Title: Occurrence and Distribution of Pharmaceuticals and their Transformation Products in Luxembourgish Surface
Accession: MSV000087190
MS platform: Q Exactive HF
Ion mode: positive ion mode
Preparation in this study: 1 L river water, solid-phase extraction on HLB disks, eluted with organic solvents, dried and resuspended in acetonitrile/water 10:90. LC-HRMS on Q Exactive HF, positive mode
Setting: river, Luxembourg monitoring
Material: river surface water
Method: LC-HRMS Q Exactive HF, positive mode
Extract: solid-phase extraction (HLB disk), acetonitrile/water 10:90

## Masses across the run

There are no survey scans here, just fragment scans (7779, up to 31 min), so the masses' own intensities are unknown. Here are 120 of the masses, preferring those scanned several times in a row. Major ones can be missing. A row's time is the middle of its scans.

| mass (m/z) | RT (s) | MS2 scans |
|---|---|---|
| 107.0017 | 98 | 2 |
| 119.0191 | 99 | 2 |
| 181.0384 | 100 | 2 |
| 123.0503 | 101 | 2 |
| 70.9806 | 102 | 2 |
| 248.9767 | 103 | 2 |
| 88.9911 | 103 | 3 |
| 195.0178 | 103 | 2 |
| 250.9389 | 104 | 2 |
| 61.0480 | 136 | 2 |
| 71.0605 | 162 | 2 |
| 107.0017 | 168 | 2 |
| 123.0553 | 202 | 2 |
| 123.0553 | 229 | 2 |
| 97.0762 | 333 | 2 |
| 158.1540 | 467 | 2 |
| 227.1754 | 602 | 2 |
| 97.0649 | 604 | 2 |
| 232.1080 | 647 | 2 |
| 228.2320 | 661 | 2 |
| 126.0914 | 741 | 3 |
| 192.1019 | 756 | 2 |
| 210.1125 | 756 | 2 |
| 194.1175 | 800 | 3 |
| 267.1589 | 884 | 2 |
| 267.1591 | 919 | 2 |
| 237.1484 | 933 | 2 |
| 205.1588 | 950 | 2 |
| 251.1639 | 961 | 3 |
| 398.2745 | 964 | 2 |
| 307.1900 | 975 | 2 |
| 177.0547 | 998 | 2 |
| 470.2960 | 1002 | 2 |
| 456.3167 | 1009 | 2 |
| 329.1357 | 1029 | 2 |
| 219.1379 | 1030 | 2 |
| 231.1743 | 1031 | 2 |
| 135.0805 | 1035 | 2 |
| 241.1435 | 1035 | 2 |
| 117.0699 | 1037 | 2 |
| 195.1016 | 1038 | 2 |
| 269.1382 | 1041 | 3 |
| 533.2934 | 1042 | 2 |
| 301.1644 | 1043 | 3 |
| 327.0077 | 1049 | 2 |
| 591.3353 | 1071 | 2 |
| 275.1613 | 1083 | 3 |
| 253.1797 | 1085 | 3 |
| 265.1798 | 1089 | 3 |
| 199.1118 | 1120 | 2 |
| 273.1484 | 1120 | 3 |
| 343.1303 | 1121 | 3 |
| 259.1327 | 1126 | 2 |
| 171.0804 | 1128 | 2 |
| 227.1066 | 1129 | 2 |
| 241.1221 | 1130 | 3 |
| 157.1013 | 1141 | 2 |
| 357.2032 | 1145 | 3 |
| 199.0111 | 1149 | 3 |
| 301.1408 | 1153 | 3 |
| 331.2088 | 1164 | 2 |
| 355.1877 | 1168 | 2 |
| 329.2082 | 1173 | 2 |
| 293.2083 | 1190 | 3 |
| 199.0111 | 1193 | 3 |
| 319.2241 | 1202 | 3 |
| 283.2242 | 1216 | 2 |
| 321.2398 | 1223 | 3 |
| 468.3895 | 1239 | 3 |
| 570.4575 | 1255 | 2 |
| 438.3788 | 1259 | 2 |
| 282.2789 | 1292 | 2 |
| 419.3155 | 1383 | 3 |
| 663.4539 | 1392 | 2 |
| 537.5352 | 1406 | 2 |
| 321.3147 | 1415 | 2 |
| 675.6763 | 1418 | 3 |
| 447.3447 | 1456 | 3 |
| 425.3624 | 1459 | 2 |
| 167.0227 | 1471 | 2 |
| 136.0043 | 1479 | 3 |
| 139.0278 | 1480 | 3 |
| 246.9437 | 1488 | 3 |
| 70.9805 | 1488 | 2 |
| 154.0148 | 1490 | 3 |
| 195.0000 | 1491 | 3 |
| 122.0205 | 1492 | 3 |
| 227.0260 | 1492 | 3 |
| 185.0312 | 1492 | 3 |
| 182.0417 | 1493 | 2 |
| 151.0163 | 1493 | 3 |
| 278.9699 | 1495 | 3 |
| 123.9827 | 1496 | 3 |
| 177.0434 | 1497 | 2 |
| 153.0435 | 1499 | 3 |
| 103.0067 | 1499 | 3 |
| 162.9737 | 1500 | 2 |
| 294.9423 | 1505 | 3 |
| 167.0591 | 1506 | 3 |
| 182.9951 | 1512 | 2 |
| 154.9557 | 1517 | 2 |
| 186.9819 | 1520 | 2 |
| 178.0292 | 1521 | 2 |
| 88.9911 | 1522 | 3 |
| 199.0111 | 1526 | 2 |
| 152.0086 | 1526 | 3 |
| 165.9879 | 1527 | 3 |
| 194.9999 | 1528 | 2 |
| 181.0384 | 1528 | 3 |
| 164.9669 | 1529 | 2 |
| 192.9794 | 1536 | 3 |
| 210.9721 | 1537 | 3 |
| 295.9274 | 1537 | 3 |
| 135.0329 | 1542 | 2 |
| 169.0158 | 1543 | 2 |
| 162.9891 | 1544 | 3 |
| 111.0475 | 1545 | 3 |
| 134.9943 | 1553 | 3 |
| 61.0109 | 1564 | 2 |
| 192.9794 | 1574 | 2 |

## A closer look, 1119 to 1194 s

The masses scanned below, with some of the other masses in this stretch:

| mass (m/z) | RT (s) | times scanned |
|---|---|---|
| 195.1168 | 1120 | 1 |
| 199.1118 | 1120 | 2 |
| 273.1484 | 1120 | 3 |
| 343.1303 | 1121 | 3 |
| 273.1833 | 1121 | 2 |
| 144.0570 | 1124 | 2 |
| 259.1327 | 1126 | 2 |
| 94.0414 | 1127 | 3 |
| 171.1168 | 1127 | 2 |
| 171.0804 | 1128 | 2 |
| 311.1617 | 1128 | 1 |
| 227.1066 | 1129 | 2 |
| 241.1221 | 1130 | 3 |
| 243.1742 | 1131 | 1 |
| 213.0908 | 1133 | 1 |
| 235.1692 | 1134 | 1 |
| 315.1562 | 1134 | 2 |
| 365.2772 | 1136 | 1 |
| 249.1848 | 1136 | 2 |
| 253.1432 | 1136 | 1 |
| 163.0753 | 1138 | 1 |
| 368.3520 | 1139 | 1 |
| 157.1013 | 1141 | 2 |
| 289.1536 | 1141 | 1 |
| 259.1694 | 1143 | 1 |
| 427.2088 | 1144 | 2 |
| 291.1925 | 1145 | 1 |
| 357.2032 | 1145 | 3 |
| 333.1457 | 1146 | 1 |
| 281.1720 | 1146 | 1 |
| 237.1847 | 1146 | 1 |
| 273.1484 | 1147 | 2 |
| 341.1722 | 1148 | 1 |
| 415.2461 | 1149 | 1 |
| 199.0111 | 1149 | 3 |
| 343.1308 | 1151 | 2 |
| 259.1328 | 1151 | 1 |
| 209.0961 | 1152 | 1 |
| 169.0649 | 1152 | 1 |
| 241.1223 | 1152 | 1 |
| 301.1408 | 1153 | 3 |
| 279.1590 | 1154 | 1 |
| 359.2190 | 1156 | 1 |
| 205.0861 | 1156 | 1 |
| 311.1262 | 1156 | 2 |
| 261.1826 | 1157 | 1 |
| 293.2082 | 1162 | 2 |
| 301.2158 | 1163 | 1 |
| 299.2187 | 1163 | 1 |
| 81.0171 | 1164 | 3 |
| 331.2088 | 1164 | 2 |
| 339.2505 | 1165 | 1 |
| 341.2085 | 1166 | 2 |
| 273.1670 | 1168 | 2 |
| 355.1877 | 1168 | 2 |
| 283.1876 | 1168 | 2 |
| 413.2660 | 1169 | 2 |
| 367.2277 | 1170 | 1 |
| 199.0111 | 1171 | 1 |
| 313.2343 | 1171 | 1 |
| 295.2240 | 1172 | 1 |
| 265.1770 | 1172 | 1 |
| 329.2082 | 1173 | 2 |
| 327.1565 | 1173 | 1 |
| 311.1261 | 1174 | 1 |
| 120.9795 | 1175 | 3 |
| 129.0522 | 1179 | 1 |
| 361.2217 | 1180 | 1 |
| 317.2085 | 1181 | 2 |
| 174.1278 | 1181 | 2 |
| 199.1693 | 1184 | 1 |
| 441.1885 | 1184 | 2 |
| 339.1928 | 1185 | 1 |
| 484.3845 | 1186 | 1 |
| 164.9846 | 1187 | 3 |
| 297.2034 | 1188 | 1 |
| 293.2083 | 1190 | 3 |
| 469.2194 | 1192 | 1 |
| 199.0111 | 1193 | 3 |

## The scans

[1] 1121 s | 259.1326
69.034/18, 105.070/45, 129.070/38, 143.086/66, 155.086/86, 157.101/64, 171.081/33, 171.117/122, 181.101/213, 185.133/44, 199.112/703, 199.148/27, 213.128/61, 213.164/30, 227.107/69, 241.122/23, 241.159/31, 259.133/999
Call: The ion is C16H19O3+. Estimated probability 1.00.
Peak formulas, by exact mass: 259.133 precursor; 227.107 C15H15O2+ loss of CH4O; 213.128 C15H17O+ loss of CH2O2; 199.112 C14H15O+ loss of C2H4O2; 185.133 C14H17+ loss of C2H2O3; 181.101 C14H13+ loss of C2H6O3; 171.117 C13H15+ loss of C3H4O3; 171.081 C12H11O+ loss of C4H8O2; 157.101 C12H13+; 155.086 C12H11+; 143.086 C11H11+; 129.070 C10H9+; 105.070 C8H9+

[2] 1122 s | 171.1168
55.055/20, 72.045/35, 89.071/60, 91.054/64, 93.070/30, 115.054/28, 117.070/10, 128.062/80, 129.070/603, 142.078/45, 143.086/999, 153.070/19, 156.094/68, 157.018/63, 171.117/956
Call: The ion is C13H15+. Estimated probability 0.99.
Peak formulas, by exact mass: 171.117 precursor; 143.086 C11H11+ loss of C2H4; 129.070 C10H9+ loss of C3H6; 91.054 C7H7+ loss of C6H8

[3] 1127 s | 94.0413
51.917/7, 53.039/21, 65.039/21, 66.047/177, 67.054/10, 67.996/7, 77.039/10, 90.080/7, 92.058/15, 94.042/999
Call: Mass differences fit CO to 66.047. By mass alone: 77.039 C6H5+, 65.039 C5H5+, 53.039 C4H5+.

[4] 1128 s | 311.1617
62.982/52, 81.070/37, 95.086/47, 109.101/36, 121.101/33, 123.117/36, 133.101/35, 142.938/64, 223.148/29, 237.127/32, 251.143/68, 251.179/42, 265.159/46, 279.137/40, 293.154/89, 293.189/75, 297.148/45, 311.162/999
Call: The ion is C18H24NaO3+. This ion alone may not settle the call. Estimated probability 0.91.
Peak formulas, by exact mass: 311.162 precursor; 297.148 C17H22NaO3+ loss of CH2; 279.137 C17H20NaO2+ loss of CH4O; 251.143 C18H19O+; 237.127 C17H17O+; 223.148 C17H19+; 133.101 C10H13+; 123.117 C9H15+; 121.101 C9H13+; 109.101 C8H13+; 95.086 C7H11+; 81.070 C6H9+

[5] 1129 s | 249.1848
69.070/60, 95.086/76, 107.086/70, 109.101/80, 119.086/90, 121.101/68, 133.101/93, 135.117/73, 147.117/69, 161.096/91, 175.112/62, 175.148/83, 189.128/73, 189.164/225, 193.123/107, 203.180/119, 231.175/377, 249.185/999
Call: The ion is C16H25O2+. Estimated probability 1.00.
Peak formulas, by exact mass: 249.185 precursor; 231.175 C16H23O+ loss of H2O; 203.180 C15H23+ loss of CH2O2; 193.123 C12H17O2+ loss of C4H8; 189.164 C14H21+ loss of C2H4O2; 189.128 C13H17O+ loss of C3H8O; 175.148 C13H19+ loss of C3H6O2; 175.112 C12H15O+ loss of C4H10O; 161.096 C11H13O+ loss of C5H12O; 147.117 C11H15+; 135.117 C10H15+; 133.101 C10H13+; 121.101 C9H13+; 119.086 C9H11+; 109.101 C8H13+; 107.086 C8H11+; 95.086 C7H11+; 69.070 C5H9+

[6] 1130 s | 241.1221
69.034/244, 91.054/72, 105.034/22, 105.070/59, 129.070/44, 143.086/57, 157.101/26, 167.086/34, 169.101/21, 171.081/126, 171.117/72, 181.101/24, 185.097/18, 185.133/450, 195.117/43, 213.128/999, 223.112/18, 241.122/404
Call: The ion is C16H17O2+. Estimated probability 1.00.
Peak formulas, by exact mass: 241.122 precursor; 213.128 C15H17O+ loss of CO; 195.117 C15H15+ loss of CH2O2; 185.133 C14H17+ loss of C2O2; 171.117 C13H15+ loss of C3H2O2; 171.081 C12H11O+ loss of C4H6O; 143.086 C11H11+ loss of C5H6O2; 129.070 C10H9+; 105.070 C8H9+; 91.054 C7H7+; 69.034 C4H5O+

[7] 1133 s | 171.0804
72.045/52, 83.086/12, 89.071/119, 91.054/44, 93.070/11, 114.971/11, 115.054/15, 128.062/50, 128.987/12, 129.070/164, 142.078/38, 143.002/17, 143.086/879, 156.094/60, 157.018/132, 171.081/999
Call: The ion is C12H11O+. Estimated probability 1.00.
Peak formulas, by exact mass: 171.081 precursor; 143.086 C11H11+ loss of CO; 129.070 C10H9+ loss of C2H2O; 91.054 C7H7+ loss of C5H4O

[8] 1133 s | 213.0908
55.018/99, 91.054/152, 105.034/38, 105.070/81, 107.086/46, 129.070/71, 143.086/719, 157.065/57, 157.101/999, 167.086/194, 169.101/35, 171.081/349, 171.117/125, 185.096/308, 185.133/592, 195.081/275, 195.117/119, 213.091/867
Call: The ion is C14H13O2+. Estimated probability 1.00.
Peak formulas, by exact mass: 213.091 precursor; 195.081 C14H11O+ loss of H2O; 185.096 C13H13O+ loss of CO; 171.081 C12H11O+ loss of C2H2O; 167.086 C13H11+ loss of CH2O2; 157.101 C12H13+ loss of C2O2; 157.065 C11H9O+ loss of C3H4O; 143.086 C11H11+ loss of C3H2O2; 129.070 C10H9+ loss of C4H4O2; 105.070 C8H9+; 91.054 C7H7+; 55.018 C3H3O+

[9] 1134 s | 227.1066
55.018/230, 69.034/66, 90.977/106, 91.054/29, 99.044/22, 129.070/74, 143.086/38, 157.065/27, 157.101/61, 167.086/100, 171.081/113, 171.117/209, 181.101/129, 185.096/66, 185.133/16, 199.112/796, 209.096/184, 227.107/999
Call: The ion is C15H15O2+. Estimated probability 1.00.
Peak formulas, by exact mass: 227.107 precursor; 209.096 C15H13O+ loss of H2O; 199.112 C14H15O+ loss of CO; 185.096 C13H13O+ loss of C2H2O; 181.101 C14H13+ loss of CH2O2; 171.117 C13H15+ loss of C2O2; 171.081 C12H11O+ loss of C3H4O; 167.086 C13H11+ loss of C2H4O2; 157.101 C12H13+ loss of C3H2O2; 143.086 C11H11+ loss of C4H4O2; 129.070 C10H9+ loss of C5H6O2; 69.034 C4H5O+; 55.018 C3H3O+

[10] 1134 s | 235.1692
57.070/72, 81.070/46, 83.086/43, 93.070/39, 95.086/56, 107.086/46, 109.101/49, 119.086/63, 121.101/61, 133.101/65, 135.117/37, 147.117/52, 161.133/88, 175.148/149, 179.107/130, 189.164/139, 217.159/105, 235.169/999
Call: The ion is C15H23O2+. Estimated probability 1.00.
Peak formulas, by exact mass: 235.169 precursor; 217.159 C15H21O+ loss of H2O; 189.164 C14H21+ loss of CH2O2; 179.107 C11H15O2+ loss of C4H8; 175.148 C13H19+ loss of C2H4O2; 161.133 C12H17+ loss of C3H6O2; 147.117 C11H15+ loss of C4H8O2; 135.117 C10H15+; 133.101 C10H13+; 121.101 C9H13+; 119.086 C9H11+; 109.101 C8H13+; 107.086 C8H11+; 95.086 C7H11+; 93.070 C7H9+; 83.086 C6H11+; 81.070 C6H9+; 57.070 C4H9+

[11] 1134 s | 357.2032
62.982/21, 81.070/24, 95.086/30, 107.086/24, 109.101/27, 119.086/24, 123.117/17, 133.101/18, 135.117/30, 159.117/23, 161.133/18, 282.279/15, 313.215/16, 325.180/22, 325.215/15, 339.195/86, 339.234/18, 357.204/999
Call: Ion C20H30NaO4+, likely [M+Na]+ of C20H30O4; structure open. Estimated probability 0.97.
Peak formulas, by exact mass: 357.204 precursor; 339.195 C20H28NaO3+ loss of H2O; 313.215 C19H30NaO2+ loss of CO2; 161.133 C12H17+; 159.117 C12H15+; 135.117 C10H15+; 133.101 C10H13+; 123.117 C9H15+; 119.086 C9H11+; 109.101 C8H13+; 107.086 C8H11+; 95.086 C7H11+; 81.070 C6H9+

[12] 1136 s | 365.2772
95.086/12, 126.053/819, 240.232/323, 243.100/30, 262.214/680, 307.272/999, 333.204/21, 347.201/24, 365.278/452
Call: Lauramidopropyl betaine, CCCCCCCCCCCC(=O)NCCC[N+](C)(C)CC(=O)[O-] or a close isomer (C19H38N2O3, [M+Na]+). Estimated probability 0.94. Class: Carboxylic acids and derivatives.
Peak formulas, by exact mass: 365.278 precursor; 307.272 C17H36N2NaO+ loss of C2H2O2; 262.214 C15H29NNaO+; 240.232 C15H30NO+; 126.053 C4H9NNaO2+

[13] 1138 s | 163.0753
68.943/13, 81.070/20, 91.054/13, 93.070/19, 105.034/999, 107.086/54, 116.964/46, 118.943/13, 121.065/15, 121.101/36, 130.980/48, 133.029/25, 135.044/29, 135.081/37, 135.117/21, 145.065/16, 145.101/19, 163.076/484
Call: The ion is C10H11O2+. Estimated probability 1.00.
Peak formulas, by exact mass: 163.076 precursor; 107.086 C8H11+ loss of C2O2; 105.034 C7H5O+ loss of C3H6O

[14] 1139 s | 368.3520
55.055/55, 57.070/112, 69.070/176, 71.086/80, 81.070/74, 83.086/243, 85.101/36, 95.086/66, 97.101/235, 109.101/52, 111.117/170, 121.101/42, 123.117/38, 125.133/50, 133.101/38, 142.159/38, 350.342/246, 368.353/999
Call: The ion is C23H46NO2+. Estimated probability 0.99. Class: Fatty Acyls.
Peak formulas, by exact mass: 368.353 precursor; 350.342 C23H44NO+ loss of H2O; 142.159 C9H20N+; 133.101 C10H13+; 125.133 C9H17+; 123.117 C9H15+; 121.101 C9H13+; 111.117 C8H15+; 109.101 C8H13+; 97.101 C7H13+; 95.086 C7H11+; 85.101 C6H13+; 83.086 C6H11+; 81.070 C6H9+; 71.086 C5H11+; 69.070 C5H9+; 57.070 C4H9+; 55.055 C4H7+

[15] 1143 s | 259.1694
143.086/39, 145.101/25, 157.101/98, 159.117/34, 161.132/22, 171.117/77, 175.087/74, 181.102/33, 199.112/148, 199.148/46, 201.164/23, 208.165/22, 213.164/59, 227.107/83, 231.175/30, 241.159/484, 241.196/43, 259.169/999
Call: The ion is C17H23O2+. Estimated probability 0.98.
Peak formulas, by exact mass: 259.169 precursor; 241.159 C17H21O+ loss of H2O; 231.175 C16H23O+ loss of CO; 213.164 C16H21+ loss of CH2O2; 201.164 C15H21+ loss of C2H2O2; 199.148 C15H19+ loss of C2H4O2; 199.112 C14H15O+ loss of C3H8O; 181.102 C14H13+; 171.117 C13H15+ loss of C4H8O2; 161.132 C12H17+ loss of C5H6O2; 159.117 C12H15+; 157.101 C12H13+; 145.101 C11H13+; 143.086 C11H11+

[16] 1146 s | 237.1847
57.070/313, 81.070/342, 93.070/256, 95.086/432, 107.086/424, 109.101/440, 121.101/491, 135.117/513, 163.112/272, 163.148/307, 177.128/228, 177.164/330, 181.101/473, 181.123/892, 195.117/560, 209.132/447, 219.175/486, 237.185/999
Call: Ion C15H25O2+, likely [M+H]+ of C15H24O2; structure open. Estimated probability 0.92.
Peak formulas, by exact mass: 237.185 precursor; 219.175 C15H23O+ loss of H2O; 181.123 C11H17O2+ loss of C4H8; 177.164 C13H21+ loss of C2H4O2; 177.128 C12H17O+ loss of C3H8O; 163.148 C12H19+ loss of C3H6O2; 163.112 C11H15O+ loss of C4H10O; 135.117 C10H15+; 121.101 C9H13+; 109.101 C8H13+; 107.086 C8H11+; 95.086 C7H11+; 93.070 C7H9+; 81.070 C6H9+; 57.070 C4H9+

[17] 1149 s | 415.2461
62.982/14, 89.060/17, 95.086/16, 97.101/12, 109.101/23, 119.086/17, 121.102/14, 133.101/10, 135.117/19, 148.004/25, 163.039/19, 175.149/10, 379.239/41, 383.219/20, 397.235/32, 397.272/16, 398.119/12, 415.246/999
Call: Mass differences fit H2O to 397.235, CH4O to 383.219. By mass alone: 135.117 C10H15+, 133.101 C10H13+, 121.102 C9H13+, 119.086 C9H11+, 109.101 C8H13+, 97.101 C7H13+, 95.086 C7H11+, 89.060 C4H9O2+.

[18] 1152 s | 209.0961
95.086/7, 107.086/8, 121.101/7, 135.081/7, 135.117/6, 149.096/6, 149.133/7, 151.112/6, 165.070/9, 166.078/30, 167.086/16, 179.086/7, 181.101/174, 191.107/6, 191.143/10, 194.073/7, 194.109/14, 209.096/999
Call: The ion is C15H13O+. Estimated probability 1.00.
Peak formulas, by exact mass: 209.096 precursor; 181.101 C14H13+ loss of CO; 167.086 C13H11+ loss of C2H2O; 166.078 C13H10+•; 165.070 C13H9+ loss of C2H4O

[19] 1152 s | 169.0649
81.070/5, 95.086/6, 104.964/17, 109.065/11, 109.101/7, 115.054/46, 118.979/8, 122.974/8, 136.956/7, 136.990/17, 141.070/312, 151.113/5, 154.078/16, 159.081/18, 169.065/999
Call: The ion is C12H9O+. Estimated probability 0.99.
Peak formulas, by exact mass: 169.065 precursor; 141.070 C11H9+ loss of CO; 115.054 C9H7+ loss of C3H2O

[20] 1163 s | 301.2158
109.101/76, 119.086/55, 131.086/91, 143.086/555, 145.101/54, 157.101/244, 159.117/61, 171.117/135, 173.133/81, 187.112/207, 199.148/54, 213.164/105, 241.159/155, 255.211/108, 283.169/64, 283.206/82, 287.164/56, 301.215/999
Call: The ion is C20H29O2+. Estimated probability 1.00.
Peak formulas, by exact mass: 301.215 precursor; 283.206 C20H27O+ loss of H2O; 255.211 C19H27+ loss of CH2O2; 241.159 C17H21O+ loss of C3H8O; 213.164 C16H21+ loss of C4H8O2; 199.148 C15H19+; 187.112 C13H15O+; 173.133 C13H17+; 171.117 C13H15+; 159.117 C12H15+; 157.101 C12H13+; 145.101 C11H13+; 143.086 C11H11+; 131.086 C10H11+; 119.086 C9H11+; 109.101 C8H13+

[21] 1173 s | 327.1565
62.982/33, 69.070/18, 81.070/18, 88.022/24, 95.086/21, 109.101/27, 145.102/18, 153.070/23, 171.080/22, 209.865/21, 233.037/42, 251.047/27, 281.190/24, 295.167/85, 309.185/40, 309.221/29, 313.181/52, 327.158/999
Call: Ion C18H24NaO4+, likely [M+Na]+ of C18H24O4; structure open.

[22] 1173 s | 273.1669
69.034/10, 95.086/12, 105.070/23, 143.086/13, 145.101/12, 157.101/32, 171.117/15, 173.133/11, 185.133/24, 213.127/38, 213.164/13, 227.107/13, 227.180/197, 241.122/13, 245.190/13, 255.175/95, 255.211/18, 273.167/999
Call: By mass alone: 173.133 C13H17+, 171.117 C13H15+, 157.101 C12H13+, 145.101 C11H13+, 143.086 C11H11+, 105.070 C8H9+, 95.086 C7H11+, 69.034 C4H5O+.

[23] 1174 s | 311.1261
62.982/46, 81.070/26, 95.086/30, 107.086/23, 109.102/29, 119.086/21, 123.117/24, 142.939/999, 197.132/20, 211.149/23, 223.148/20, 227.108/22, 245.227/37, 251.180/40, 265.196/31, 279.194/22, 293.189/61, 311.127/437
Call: Ion formula probably C17H20NaO4+. This ion alone may not settle the call.

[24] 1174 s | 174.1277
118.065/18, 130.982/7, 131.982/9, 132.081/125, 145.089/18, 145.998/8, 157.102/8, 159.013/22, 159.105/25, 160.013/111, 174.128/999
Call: [M+H]+ of C12H15N; best candidate, uncertain: 2,2,4-Trimethyl-1,2-dihydroquinoline, CC1=CC(C)(C)Nc2ccccc21. Estimated probability 0.68.
Ranked candidates for C12H15N [M+H]+: 2,2,4-Trimethyl-1,2-dihydroquinoline, CC1=CC(C)(C)Nc2ccccc21, p=0.68; other, p=0.32
Peak formulas, by exact mass: 174.128 precursor; 159.105 C11H13N+•; 157.102 C12H13+ loss of NH3; 145.089 C10H11N+•; 132.081 C9H10N+ loss of C3H6; 118.065 C8H8N+ loss of C4H8

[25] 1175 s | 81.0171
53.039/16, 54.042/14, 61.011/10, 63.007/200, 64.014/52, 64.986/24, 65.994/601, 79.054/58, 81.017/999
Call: Mass differences fit H2O to 63.007.

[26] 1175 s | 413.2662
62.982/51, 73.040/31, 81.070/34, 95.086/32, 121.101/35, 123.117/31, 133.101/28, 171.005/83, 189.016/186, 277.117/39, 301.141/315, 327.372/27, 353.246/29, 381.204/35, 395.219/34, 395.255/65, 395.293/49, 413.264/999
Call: Mass differences fit H2O to 395.255. Tentative formulas, best first: C19H42O7P+ 0.64; C24H38NaO4+ 0.12. The first would be C19H41O7P as [M+H]+. If C19H42O7P+: fragment formulas: 395.255 C19H40O6P+, 353.246 C17H38O5P+, 301.141 C11H26O7P+, 189.016 C3H10O7P+, 171.005 C3H8O6P+, 133.101 C10H13+, 123.117 C9H15+, 121.101 C9H13+, 95.086 C7H11+, 81.070 C6H9+.

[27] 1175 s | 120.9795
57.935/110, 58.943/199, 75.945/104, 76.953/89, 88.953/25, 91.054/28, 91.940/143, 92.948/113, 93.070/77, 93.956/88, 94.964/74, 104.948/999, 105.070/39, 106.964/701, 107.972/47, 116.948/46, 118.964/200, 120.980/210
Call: Likely inorganic or metal-containing ion. Estimated probability 0.80.

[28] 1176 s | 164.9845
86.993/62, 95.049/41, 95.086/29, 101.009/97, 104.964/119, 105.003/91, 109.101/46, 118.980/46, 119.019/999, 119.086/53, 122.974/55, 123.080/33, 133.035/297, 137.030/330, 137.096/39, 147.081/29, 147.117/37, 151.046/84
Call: Mass differences fit C2H4O2 to 104.964.

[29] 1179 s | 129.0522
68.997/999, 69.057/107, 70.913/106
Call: Ion formula probably C4H10NaO3+.

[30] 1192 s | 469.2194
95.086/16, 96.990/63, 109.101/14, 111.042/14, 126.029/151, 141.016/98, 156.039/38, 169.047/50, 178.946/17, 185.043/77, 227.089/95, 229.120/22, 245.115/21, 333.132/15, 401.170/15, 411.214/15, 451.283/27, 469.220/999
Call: Ion C25H34NaO7+, likely [M+Na]+ of C25H34O7; structure open. Estimated probability 0.90.
Peak formulas, by exact mass: 469.220 precursor; 411.214 C23H32NaO5+ loss of C2H2O2; 333.132 C16H22NaO6+; 245.115 C13H18NaO3+; 229.120 C13H18NaO2+; 227.089 C9H16NaO5+; 185.043 C6H10NaO5+; 169.047 C6H10NaO4+; 141.016 C4H6NaO4+; 111.042 C4H8NaO2+; 109.101 C8H13+; 96.990 C2H2NaO3+; 95.086 C7H11+

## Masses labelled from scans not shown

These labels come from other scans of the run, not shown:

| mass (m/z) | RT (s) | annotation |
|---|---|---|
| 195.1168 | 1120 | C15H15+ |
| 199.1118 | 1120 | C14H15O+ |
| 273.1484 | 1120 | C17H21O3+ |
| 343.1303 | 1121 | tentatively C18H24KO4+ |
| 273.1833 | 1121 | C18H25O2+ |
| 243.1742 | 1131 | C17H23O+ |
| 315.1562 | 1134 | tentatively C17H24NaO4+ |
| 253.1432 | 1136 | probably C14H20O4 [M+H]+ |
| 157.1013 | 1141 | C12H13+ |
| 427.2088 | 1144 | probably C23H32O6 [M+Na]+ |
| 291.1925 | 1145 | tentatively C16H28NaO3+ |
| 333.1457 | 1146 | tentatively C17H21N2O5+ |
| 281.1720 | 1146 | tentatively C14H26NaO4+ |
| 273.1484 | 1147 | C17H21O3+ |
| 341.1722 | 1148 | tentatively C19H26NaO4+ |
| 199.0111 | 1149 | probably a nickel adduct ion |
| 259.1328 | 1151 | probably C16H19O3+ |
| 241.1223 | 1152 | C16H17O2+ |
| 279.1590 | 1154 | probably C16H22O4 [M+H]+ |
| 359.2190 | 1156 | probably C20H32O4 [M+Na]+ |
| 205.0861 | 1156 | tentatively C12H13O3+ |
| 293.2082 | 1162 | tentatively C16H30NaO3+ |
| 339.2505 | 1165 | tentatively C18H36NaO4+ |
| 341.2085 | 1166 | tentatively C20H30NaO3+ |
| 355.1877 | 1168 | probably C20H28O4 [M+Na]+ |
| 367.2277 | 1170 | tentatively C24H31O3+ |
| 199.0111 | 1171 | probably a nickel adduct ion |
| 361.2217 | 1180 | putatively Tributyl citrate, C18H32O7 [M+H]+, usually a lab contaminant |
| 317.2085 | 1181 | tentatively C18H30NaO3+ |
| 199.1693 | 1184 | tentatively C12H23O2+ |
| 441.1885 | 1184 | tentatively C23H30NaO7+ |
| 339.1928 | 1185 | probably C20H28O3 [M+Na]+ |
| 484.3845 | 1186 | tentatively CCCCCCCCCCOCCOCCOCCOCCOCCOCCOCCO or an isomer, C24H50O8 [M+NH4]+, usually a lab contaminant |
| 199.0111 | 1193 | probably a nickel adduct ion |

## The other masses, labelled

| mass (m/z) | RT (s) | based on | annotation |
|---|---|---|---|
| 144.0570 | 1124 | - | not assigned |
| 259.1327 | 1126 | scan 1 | C16H19O3+ |
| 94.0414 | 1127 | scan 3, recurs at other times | not assigned (perhaps background, or a peak's tail) |
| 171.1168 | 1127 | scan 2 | C13H15+ |
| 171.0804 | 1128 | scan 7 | C12H11O+ |
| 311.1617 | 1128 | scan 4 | probably C18H24NaO3+ |
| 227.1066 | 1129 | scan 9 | C15H15O2+ |
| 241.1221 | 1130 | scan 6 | C16H17O2+ |
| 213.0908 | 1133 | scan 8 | C14H13O2+ |
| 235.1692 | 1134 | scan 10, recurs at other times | C15H23O2+ (perhaps background, or a peak's tail) |
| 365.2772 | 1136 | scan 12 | Lauramidopropyl betaine or an isomer, C19H38N2O3 [M+Na]+, usually a lab contaminant |
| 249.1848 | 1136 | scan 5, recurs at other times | C16H25O2+ (perhaps background, or a peak's tail) |
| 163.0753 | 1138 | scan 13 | C10H11O2+ |
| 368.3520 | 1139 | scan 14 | C23H46NO2+ |
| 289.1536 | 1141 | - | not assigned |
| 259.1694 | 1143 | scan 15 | C17H23O2+ |
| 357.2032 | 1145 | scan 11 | probably C20H30O4 [M+Na]+ |
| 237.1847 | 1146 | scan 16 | probably C15H24O2 [M+H]+ |
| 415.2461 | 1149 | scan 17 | not assigned |
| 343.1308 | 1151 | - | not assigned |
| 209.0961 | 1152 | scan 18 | C15H13O+ |
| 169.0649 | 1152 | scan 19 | C12H9O+ |
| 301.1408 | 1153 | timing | probably [M+Na]+ of the molecule that gives 279.1590 (C16H22O4) |
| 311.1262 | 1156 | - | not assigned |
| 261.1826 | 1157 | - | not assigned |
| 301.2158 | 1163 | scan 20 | C20H29O2+ |
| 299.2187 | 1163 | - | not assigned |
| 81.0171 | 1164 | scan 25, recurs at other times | not assigned (perhaps background, or a peak's tail) |
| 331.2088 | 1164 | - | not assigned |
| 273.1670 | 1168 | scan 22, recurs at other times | not assigned (perhaps background, or a peak's tail) |
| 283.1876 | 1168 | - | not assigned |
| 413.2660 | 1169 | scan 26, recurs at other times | not assigned (perhaps background, or a peak's tail) |
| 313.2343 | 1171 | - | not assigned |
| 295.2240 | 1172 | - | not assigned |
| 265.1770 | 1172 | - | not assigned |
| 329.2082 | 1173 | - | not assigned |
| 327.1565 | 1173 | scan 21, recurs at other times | probably C18H24O4 [M+Na]+ (perhaps background, or a peak's tail) |
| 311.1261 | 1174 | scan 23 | tentatively C17H20NaO4+ |
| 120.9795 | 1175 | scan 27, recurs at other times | probably an inorganic or metal-containing ion (perhaps background, or a peak's tail) |
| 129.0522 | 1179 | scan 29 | tentatively C4H10NaO3+ |
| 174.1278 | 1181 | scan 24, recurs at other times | tentatively 2,2,4-Trimethyl-1,2-dihydroquinoline, C12H15N [M+H]+, usually a lab contaminant (perhaps background, or a peak's tail) |
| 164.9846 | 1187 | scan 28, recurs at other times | not assigned (perhaps background, or a peak's tail) |
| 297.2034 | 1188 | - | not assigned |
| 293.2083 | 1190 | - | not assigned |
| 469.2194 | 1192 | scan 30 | probably C25H34O7 [M+Na]+ |

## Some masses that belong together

- At 1154 s, 2 masses probably come from one molecule, C16H22O4: 279.1590 [M+H]+ and 301.1408 [M+Na]+.